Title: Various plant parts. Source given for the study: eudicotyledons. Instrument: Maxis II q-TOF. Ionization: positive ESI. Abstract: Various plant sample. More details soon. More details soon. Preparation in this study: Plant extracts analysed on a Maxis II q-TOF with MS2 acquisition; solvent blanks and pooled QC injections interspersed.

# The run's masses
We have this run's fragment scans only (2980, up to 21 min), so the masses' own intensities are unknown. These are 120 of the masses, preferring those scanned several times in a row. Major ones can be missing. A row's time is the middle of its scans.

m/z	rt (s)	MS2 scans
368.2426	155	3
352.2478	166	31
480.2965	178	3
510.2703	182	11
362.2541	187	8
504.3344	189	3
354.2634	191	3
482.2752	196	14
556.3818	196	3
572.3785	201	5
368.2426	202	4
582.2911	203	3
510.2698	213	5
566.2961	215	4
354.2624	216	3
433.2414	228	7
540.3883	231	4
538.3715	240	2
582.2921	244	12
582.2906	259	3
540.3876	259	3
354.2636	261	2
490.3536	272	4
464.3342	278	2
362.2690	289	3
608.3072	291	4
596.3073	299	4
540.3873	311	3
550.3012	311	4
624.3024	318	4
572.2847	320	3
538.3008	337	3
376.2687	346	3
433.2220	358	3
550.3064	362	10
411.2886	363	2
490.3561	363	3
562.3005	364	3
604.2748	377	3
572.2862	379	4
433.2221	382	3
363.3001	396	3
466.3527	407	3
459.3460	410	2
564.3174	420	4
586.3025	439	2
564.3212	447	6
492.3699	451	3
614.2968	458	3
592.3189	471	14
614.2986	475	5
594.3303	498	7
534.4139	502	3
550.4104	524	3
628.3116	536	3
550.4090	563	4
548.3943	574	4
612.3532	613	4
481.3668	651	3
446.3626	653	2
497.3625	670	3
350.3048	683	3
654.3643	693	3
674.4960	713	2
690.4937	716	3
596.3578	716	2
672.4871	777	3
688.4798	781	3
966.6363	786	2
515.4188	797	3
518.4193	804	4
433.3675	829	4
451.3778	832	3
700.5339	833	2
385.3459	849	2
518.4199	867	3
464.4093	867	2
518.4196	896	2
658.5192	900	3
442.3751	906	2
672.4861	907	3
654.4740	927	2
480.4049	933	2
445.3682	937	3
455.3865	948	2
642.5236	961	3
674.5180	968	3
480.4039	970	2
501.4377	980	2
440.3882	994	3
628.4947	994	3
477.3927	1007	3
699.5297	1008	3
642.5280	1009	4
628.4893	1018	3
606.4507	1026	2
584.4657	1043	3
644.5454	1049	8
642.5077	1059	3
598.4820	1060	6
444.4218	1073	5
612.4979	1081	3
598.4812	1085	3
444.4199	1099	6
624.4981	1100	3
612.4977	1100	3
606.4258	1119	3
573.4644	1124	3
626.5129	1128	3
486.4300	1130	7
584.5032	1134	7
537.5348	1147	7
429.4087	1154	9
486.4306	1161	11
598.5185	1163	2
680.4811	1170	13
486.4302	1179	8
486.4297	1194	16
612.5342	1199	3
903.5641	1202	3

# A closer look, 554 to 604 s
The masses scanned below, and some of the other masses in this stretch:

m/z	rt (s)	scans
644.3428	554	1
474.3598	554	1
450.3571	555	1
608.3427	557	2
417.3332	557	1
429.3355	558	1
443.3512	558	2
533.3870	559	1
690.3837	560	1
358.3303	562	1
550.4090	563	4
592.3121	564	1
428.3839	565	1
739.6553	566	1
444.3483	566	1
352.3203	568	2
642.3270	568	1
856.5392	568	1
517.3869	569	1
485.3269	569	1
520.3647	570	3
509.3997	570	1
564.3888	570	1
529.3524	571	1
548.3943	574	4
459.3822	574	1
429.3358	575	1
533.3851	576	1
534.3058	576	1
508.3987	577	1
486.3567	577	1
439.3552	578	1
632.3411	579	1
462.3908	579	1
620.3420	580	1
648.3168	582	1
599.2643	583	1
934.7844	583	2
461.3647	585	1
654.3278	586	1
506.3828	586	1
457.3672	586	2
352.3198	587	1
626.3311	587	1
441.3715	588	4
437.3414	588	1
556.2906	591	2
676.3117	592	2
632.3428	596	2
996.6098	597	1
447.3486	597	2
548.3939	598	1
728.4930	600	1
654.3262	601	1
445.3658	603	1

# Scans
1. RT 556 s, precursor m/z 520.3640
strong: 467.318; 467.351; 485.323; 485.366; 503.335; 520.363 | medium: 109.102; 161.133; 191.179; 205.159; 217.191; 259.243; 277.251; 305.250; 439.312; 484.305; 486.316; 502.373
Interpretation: Ion formula probably C30H50NO6+. (p = 0.57).
Candidates for C30H46O6 [M+NH4]+, with the chance of each: ilexgeninA, CC1CCC2(C(=O)O)CCC3(C)C(=CCC4C5(C)CCC(O)C(C)(C(=O)O)C5CCC43C)C2C1(C)O, p=0.13; other, p=0.87
Assigned peaks: 520.363 C30H50NO6+ precursor; 503.335 C30H47O6+; 486.316 C29H44NO5+; 485.323 C30H45O5+; 467.318 C30H43O4+; 305.250 C20H33O2+; 277.251 C19H33O+; 259.243 C19H31+; 205.159 C14H21O+; 109.102 C8H13+

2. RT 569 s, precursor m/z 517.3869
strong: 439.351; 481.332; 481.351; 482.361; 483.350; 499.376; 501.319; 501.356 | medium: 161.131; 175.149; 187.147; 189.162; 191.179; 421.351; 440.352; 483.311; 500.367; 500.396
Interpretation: Ion formula probably C32H53O5+.

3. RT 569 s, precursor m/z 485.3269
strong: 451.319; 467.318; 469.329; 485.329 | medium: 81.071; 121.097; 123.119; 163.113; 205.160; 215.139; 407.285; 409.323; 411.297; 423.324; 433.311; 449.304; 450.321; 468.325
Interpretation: Composition C30H45O5+; not identified further.

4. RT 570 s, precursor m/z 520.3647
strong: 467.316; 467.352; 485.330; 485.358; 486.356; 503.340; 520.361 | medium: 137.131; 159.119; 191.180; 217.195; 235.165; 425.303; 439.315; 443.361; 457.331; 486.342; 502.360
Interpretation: Ion formula probably C30H50NO6+. (p = 0.54).
Assigned peaks: 520.361 C30H50NO6+ precursor; 503.340 C30H47O6+; 485.330 C30H45O5+; 467.316 C30H43O4+; 457.331 C29H45O4+; 439.315 C29H43O3+; 425.303 C28H41O3+; 217.195 C16H25+; 137.131 C10H17+

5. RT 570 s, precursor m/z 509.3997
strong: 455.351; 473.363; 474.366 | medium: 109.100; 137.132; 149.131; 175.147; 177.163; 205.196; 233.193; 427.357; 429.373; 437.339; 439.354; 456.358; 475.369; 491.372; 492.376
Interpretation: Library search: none. No confident formula. Precursor loses NH3 to 492.376, H2O + NH3 to 474.366.

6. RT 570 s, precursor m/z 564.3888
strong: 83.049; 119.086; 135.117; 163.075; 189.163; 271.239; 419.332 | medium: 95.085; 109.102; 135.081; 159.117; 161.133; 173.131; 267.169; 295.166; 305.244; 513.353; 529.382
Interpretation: Ion formula probably C32H54NO7+. This scan alone may not settle the call. (p = 0.68).
Assigned peaks: 305.244 C20H33O2+; 295.166 C20H23O2+; 271.239 C20H31+; 173.131 C13H17+; 163.075 C10H11O2+; 159.117 C12H15+; 135.081 C9H11O+; 119.086 C9H11+; 109.102 C8H13+; 95.085 C7H11+; 83.049 C5H7O+

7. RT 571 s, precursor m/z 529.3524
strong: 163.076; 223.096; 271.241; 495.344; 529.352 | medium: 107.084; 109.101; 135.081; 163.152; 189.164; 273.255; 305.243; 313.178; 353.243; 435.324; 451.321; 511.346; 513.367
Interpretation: Ion formula probably C32H49O6+. This scan alone may not settle the call. (p = 0.77).
Assigned peaks: 529.352 C32H49O6+ precursor; 511.346 C32H47O5+; 451.321 C30H43O3+; 435.324 C30H43O2+; 353.243 C24H33O2+; 313.178 C20H25O3+; 273.255 C20H33+; 271.241 C20H31+; 223.096 C12H15O4+; 163.076 C10H11O2+; 135.081 C9H11O+; 109.101 C8H13+; 107.084 C8H11+

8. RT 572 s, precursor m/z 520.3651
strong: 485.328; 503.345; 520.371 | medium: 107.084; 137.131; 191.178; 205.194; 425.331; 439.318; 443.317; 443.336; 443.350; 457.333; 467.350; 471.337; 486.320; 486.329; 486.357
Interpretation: Ion formula probably C30H50NO6+. Another ion of the same compound would help confirm this. (p = 0.59).
Assigned peaks: 486.320 C29H44NO5+; 485.328 C30H45O5+; 457.333 C29H45O4+; 443.350 C29H47O3+; 443.336 C25H47O6+; 443.317 C28H43O4+; 439.318 C29H43O3+; 205.194 C15H25+; 137.131 C10H17+; 107.084 C8H11+

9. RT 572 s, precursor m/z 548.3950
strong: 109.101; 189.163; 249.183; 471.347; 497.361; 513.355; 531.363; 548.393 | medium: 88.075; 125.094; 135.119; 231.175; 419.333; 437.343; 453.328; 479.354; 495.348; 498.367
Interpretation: Ion formula probably C32H54NO6+. (p = 0.57).
Assigned peaks: 548.393 C32H54NO6+ precursor; 531.363 C32H51O6+; 513.355 C32H49O5+; 495.348 C32H47O4+; 471.347 C30H47O4+; 437.343 C30H45O2+; 249.183 C16H25O2+; 231.175 C16H23O+; 125.094 C8H13O+; 109.101 C8H13+; 88.075 C4H10NO+

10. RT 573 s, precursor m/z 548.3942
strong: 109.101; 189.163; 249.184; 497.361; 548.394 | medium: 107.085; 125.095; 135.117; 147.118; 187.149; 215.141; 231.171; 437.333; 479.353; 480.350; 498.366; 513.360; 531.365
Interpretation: Likely formula C32H50O6 ([M+NH4]+, ion C32H54NO6+). (p = 0.96).
Assigned peaks: 548.394 C32H54NO6+ precursor; 531.365 C32H51O6+; 513.360 C32H49O5+; 480.350 C31H46NO3+; 249.184 C16H25O2+; 231.171 C16H23O+; 215.141 C15H19O+; 187.149 C14H19+; 147.118 C11H15+; 125.095 C8H13O+; 109.101 C8H13+; 107.085 C8H11+

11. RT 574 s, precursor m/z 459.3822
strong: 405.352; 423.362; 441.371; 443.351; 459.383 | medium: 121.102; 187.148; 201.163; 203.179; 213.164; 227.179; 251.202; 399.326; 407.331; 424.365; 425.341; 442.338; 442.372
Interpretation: Likely formula C30H50O3 ([M+H]+, ion C30H51O3+). (p = 0.93).
Assigned peaks: 459.383 C30H51O3+ precursor; 443.351 C29H47O3+; 441.371 C30H49O2+; 425.341 C29H45O2+; 423.362 C30H47O+; 407.331 C29H43O+; 405.352 C30H45+; 399.326 C27H43O2+; 251.202 C16H27O2+; 227.179 C17H23+; 213.164 C16H21+; 201.163 C15H21+; 187.148 C14H19+

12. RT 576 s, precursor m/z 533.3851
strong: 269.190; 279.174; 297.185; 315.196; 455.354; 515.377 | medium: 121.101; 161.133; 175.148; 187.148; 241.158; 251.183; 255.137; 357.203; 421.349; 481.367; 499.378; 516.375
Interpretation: Ion formula probably C32H53O6+. (p = 0.57).
Assigned peaks: 515.377 C32H51O5+; 455.354 C30H47O3+; 315.196 C20H27O3+; 279.174 C20H23O+; 269.190 C19H25O+; 255.137 C17H19O2+; 251.183 C12H27O5+; 241.158 C17H21O+; 187.148 C14H19+; 175.148 C13H19+

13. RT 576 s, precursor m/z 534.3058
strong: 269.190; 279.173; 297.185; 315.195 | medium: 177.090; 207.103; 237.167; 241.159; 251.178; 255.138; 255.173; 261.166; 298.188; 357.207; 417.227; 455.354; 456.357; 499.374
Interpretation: Ion formula probably C29H44NO8+. (p = 0.63). Class: Prenol lipids.
Assigned peaks: 417.227 C24H33O6+; 357.207 C22H29O4+; 315.195 C20H27O3+; 297.185 C20H25O2+; 279.173 C20H23O+; 269.190 C19H25O+; 261.166 C20H21+; 255.173 C18H23O+; 255.138 C17H19O2+; 251.178 C19H23+; 241.159 C17H21O+; 237.167 C11H25O5+; 207.103 C12H15O3+; 177.090 C11H13O2+

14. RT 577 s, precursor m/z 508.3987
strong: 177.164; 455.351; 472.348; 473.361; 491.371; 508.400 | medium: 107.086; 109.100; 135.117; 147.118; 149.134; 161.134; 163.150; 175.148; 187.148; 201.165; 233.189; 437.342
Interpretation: Ion formula probably C30H54NO5+. (p = 0.62).
Assigned peaks: 508.400 C30H54NO5+ precursor; 491.371 C30H51O5+; 473.361 C30H49O4+; 455.351 C30H47O3+; 437.342 C30H45O2+; 233.189 C16H25O+; 201.165 C15H21+; 187.148 C14H19+; 177.164 C13H21+; 175.148 C13H19+; 147.118 C11H15+; 109.100 C8H13+; 107.086 C8H11+

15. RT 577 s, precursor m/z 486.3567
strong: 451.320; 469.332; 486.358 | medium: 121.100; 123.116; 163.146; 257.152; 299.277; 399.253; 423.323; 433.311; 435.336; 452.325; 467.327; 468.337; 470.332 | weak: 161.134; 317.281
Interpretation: Likely formula C30H44O4 ([M+NH4]+, ion C30H48NO4+). (p = 0.90).
Assigned peaks: 486.358 C30H48NO4+ precursor; 469.332 C30H45O4+; 451.320 C30H43O3+; 433.311 C30H41O2+; 423.323 C29H43O2+; 399.253 C25H35O4+; 317.281 C22H37O+; 257.152 C17H21O2+

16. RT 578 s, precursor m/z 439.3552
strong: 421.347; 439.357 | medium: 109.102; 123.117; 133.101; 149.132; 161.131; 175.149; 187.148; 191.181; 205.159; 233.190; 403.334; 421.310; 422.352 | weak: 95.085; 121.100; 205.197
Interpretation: Composition C30H47O2+; not identified further. (p = 0.96).
Assigned peaks: 439.357 C30H47O2+ precursor; 421.347 C30H45O+; 403.334 C30H43+; 233.190 C16H25O+; 205.159 C14H21O+; 187.148 C14H19+; 175.149 C13H19+; 133.101 C10H13+; 109.102 C8H13+; 95.085 C7H11+

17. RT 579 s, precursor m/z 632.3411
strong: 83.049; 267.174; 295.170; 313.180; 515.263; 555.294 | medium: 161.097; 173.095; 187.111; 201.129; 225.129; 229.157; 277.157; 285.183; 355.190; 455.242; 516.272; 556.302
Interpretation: [M+NH4]+ of C34H46O10; a weak lead is CC=C(C)C(=O)OC1C(C)C(=O)C23CC(C)C(OC(C)=O)C2(C=C(C)C(OC(C)=O)C(OC(=O)C(C)=CC)C2C1C2(C)C)O3 or something close to it. (p = 0.50). Class: Prenol lipids.
Assigned peaks: 555.294 C32H43O8+; 516.272 C32H38NO5+; 515.263 C29H39O8+; 455.242 C27H35O6+; 355.190 C22H27O4+; 313.180 C20H25O3+; 295.170 C20H23O2+; 285.183 C19H25O2+; 277.157 C20H21O+; 267.174 C19H23O+; 229.157 C16H21O+; 225.129 C16H17O+; 201.129 C14H17O+; 187.111 C13H15O+; 173.095 C12H13O+; 161.097 C11H13O+; 83.049 C5H7O+

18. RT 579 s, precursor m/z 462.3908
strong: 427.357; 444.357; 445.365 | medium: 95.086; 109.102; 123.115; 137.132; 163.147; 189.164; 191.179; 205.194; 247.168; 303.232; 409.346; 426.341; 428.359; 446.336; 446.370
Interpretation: Likely formula C29H48O3 ([M+NH4]+, ion C29H52NO3+). (p = 0.85).
Assigned peaks: 445.365 C29H49O3+; 427.357 C29H47O2+; 409.346 C29H45O+; 303.232 C20H31O2+; 247.168 C16H23O2+; 205.194 C15H25+; 137.132 C10H17+; 109.102 C8H13+; 95.086 C7H11+

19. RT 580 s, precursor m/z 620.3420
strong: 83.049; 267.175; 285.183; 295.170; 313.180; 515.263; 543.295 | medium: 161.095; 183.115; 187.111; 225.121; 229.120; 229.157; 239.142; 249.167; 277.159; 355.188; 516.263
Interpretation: Likely formula C33H46O10 ([M+NH4]+, ion C33H50NO10+). (p = 0.96). Class: Prenol lipids.
Assigned peaks: 543.295 C31H43O8+; 515.263 C29H39O8+; 355.188 C22H27O4+; 313.180 C20H25O3+; 295.170 C20H23O2+; 285.183 C19H25O2+; 277.159 C20H21O+; 267.175 C19H23O+; 249.167 C12H25O5+; 239.142 C17H19O+; 229.157 C16H21O+; 229.120 C15H17O2+; 187.111 C13H15O+; 183.115 C14H15+; 161.095 C11H13O+; 83.049 C5H7O+

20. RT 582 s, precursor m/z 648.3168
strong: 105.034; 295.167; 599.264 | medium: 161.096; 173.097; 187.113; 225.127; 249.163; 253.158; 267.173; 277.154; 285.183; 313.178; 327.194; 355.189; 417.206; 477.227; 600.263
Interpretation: Ion formula probably C37H46NO9+. (p = 0.57).
Assigned peaks: 600.263 C35H38NO8+; 599.264 C36H39O8+; 477.227 C29H33O6+; 355.189 C22H27O4+; 327.194 C21H27O3+; 313.178 C20H25O3+; 295.167 C20H23O2+; 285.183 C19H25O2+; 267.173 C19H23O+; 253.158 C18H21O+; 249.163 C19H21+; 225.127 C16H17O+; 187.113 C13H15O+; 173.097 C12H13O+; 161.096 C11H13O+; 105.034 C7H5O+

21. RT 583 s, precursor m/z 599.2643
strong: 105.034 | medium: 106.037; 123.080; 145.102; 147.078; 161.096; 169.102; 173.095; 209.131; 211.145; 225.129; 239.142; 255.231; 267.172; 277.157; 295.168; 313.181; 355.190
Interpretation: Ion formula probably C36H39O8+. (p = 0.54).
Assigned peaks: 355.190 C22H27O4+; 313.181 C20H25O3+; 295.168 C20H23O2+; 277.157 C20H21O+; 267.172 C19H23O+; 239.142 C17H19O+; 225.129 C16H17O+; 209.131 C16H17+; 173.095 C12H13O+; 169.102 C13H13+; 161.096 C11H13O+; 145.102 C11H13+; 123.080 C8H11O+; 105.034 C7H5O+

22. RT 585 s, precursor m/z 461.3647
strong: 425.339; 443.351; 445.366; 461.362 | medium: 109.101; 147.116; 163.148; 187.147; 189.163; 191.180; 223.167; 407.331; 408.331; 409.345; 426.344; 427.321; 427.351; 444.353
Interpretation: Ion formula probably C29H49O4+. (p = 0.72).
Assigned peaks: 461.362 C29H49O4+ precursor; 443.351 C29H47O3+; 427.321 C28H43O3+; 425.339 C29H45O2+; 407.331 C29H43O+; 223.167 C14H23O2+; 187.147 C14H19+; 147.116 C11H15+; 109.101 C8H13+

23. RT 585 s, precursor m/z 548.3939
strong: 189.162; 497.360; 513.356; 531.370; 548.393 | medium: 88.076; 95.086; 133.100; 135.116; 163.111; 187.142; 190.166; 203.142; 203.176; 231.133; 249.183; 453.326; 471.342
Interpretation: Ion formula probably C32H54NO6+. (p = 0.57).
Assigned peaks: 548.393 C32H54NO6+ precursor; 531.370 C32H51O6+; 513.356 C32H49O5+; 471.342 C30H47O4+; 453.326 C26H45O6+; 249.183 C16H25O2+; 203.142 C14H19O+; 163.111 C11H15O+; 133.100 C10H13+; 95.086 C7H11+; 88.076 C4H10NO+

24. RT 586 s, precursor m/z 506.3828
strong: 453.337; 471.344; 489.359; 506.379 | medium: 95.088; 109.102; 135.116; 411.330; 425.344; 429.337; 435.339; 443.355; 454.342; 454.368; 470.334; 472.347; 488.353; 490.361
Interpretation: Ion formula probably C30H52NO5+. (p = 0.75).
Assigned peaks: 506.379 C30H52NO5+ precursor; 489.359 C30H49O5+; 471.344 C30H47O4+; 453.337 C30H45O3+; 443.355 C29H47O3+; 429.337 C28H45O3+; 425.344 C29H45O2+; 411.330 C28H43O2+; 109.102 C8H13+

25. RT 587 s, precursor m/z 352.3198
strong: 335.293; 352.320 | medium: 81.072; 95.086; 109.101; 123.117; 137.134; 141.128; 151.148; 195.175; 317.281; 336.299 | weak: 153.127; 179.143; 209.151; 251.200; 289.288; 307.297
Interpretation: Composition C22H42NO2+; not identified further. (p = 0.99).
Assigned peaks: 352.320 C22H42NO2+ precursor; 335.293 C22H39O2+; 317.281 C22H37O+; 307.297 C21H39O+; 289.288 C21H37+; 251.200 C16H27O2+; 209.151 C13H21O2+; 195.175 C13H23O+; 179.143 C12H19O+; 153.127 C10H17O+; 151.148 C11H19+; 141.128 C9H17O+; 137.134 C10H17+; 109.101 C8H13+; 95.086 C7H11+; 81.072 C6H9+

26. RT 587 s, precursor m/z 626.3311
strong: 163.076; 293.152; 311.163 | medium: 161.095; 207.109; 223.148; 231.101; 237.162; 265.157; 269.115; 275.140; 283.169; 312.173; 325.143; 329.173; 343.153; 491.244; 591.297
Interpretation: Ion formula probably C33H49NNaO9+. Another ion of the same compound would help confirm this. (p = 0.60).
Assigned peaks: 163.076 C10H11O2+

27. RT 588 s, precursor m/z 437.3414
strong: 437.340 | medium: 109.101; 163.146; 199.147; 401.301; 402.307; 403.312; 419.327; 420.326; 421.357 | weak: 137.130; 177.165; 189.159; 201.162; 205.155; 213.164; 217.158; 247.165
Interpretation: Ion formula probably C30H45O2+.

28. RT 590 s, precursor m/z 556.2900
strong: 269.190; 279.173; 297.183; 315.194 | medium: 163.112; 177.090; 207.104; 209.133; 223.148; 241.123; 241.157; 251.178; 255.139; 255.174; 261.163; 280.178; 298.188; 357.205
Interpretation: Likely formula C31H38O8 ([M+NH4]+, ion C31H42NO8+). (p = 0.93). Class: Prenol lipids.
Assigned peaks: 357.205 C22H29O4+; 315.194 C20H27O3+; 297.183 C20H25O2+; 279.173 C20H23O+; 269.190 C19H25O+; 261.163 C20H21+; 255.174 C18H23O+; 255.139 C17H19O2+; 251.178 C19H23+; 241.157 C17H21O+; 241.123 C16H17O2+; 223.148 C17H19+; 209.133 C16H17+; 177.090 C11H13O2+; 163.112 C11H15O+

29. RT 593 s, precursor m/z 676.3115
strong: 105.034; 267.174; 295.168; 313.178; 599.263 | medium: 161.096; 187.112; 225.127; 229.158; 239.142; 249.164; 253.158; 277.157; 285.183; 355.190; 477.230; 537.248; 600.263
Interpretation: Likely formula C38H42O10 ([M+NH4]+, ion C38H46NO10+). (p = 0.97).
Assigned peaks: 600.263 C35H38NO8+; 599.263 C36H39O8+; 537.248 C31H37O8+; 477.230 C29H33O6+; 355.190 C22H27O4+; 313.178 C20H25O3+; 295.168 C20H23O2+; 285.183 C19H25O2+; 277.157 C20H21O+; 267.174 C19H23O+; 253.158 C18H21O+; 249.164 C19H21+; 239.142 C17H19O+; 229.158 C16H21O+; 225.127 C16H17O+; 187.112 C13H15O+; 161.096 C11H13O+; 105.034 C7H5O+

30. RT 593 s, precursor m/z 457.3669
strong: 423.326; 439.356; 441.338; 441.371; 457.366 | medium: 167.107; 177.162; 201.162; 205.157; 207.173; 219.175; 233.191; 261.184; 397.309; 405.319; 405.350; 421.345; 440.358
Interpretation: Composition C30H49O3+; not identified further. (p = 1.00).
Assigned peaks: 457.366 C30H49O3+ precursor; 441.338 C29H45O3+; 439.356 C30H47O2+; 423.326 C29H43O2+; 421.345 C30H45O+; 405.319 C29H41O+; 397.309 C27H41O2+; 261.184 C17H25O2+; 233.191 C16H25O+; 219.175 C15H23O+; 207.173 C14H23O+; 205.157 C14H21O+; 201.162 C15H21+; 177.162 C13H21+; 167.107 C10H15O2+

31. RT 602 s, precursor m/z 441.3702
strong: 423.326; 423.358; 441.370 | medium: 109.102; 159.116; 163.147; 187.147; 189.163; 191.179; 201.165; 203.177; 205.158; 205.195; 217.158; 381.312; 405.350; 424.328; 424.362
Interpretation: Likely formula C30H48O2 ([M+H]+, ion C30H49O2+). (p = 0.83). Class: Prenol lipids.
Assigned peaks: 441.370 C30H49O2+ precursor; 423.358 C30H47O+; 405.350 C30H45+; 381.312 C27H41O+; 217.158 C15H21O+; 205.195 C15H25+; 205.158 C14H21O+; 201.165 C15H21+; 187.147 C14H19+; 159.116 C12H15+; 109.102 C8H13+

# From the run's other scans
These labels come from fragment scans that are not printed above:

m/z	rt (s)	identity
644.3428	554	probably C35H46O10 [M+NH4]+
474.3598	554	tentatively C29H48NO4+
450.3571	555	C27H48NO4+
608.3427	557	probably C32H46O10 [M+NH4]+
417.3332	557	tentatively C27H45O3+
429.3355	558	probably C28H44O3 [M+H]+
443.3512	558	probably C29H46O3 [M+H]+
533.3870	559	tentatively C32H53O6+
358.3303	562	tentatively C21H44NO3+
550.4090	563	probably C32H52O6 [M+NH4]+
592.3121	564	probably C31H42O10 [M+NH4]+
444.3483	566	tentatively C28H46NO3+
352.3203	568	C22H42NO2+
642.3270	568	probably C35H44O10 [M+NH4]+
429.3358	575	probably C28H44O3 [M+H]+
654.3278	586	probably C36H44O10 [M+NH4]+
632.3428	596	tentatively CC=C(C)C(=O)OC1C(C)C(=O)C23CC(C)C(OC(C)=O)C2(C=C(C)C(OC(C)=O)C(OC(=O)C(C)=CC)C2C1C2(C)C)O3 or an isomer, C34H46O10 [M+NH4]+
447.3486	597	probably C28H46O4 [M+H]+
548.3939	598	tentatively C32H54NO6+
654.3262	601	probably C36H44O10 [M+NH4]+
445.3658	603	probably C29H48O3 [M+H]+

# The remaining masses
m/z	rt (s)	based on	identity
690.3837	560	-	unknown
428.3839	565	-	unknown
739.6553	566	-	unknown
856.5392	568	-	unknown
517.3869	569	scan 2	tentatively C32H53O5+
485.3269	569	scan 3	probably C30H45O5+
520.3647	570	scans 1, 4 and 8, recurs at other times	tentatively C30H50NO6+ (perhaps background, or a peak's tail)
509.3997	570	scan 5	unknown
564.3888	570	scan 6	tentatively C32H54NO7+
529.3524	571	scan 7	tentatively C32H49O6+
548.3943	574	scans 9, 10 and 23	probably C32H50O6 [M+NH4]+
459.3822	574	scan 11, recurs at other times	probably C30H50O3 [M+H]+ (perhaps background, or a peak's tail)
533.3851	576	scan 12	tentatively C32H53O6+
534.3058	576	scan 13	tentatively C29H44NO8+
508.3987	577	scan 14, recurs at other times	tentatively C30H54NO5+ (perhaps background, or a peak's tail)
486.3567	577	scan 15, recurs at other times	probably C30H44O4 [M+NH4]+ (perhaps background, or a peak's tail)
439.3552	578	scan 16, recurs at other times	C30H47O2+ (perhaps background, or a peak's tail)
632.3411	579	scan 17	tentatively CC=C(C)C(=O)OC1C(C)C(=O)C23CC(C)C(OC(C)=O)C2(C=C(C)C(OC(C)=O)C(OC(=O)C(C)=CC)C2C1C2(C)C)O3 or an isomer, C34H46O10 [M+NH4]+
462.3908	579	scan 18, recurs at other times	probably C29H48O3 [M+NH4]+ (perhaps background, or a peak's tail)
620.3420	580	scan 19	probably C33H46O10 [M+NH4]+
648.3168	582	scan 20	tentatively C37H46NO9+
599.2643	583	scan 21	tentatively C36H39O8+
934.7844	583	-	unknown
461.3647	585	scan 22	tentatively C29H49O4+
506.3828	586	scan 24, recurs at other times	tentatively C30H52NO5+ (perhaps background, or a peak's tail)
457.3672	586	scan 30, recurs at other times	C30H49O3+ (perhaps background, or a peak's tail)
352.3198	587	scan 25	C22H42NO2+
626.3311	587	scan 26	tentatively C33H49NNaO9+
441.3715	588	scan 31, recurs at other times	probably C30H48O2 [M+H]+ (perhaps background, or a peak's tail)
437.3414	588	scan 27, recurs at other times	tentatively C30H45O2+ (perhaps background, or a peak's tail)
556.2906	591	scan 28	probably C31H38O8 [M+NH4]+
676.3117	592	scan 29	probably C38H42O10 [M+NH4]+
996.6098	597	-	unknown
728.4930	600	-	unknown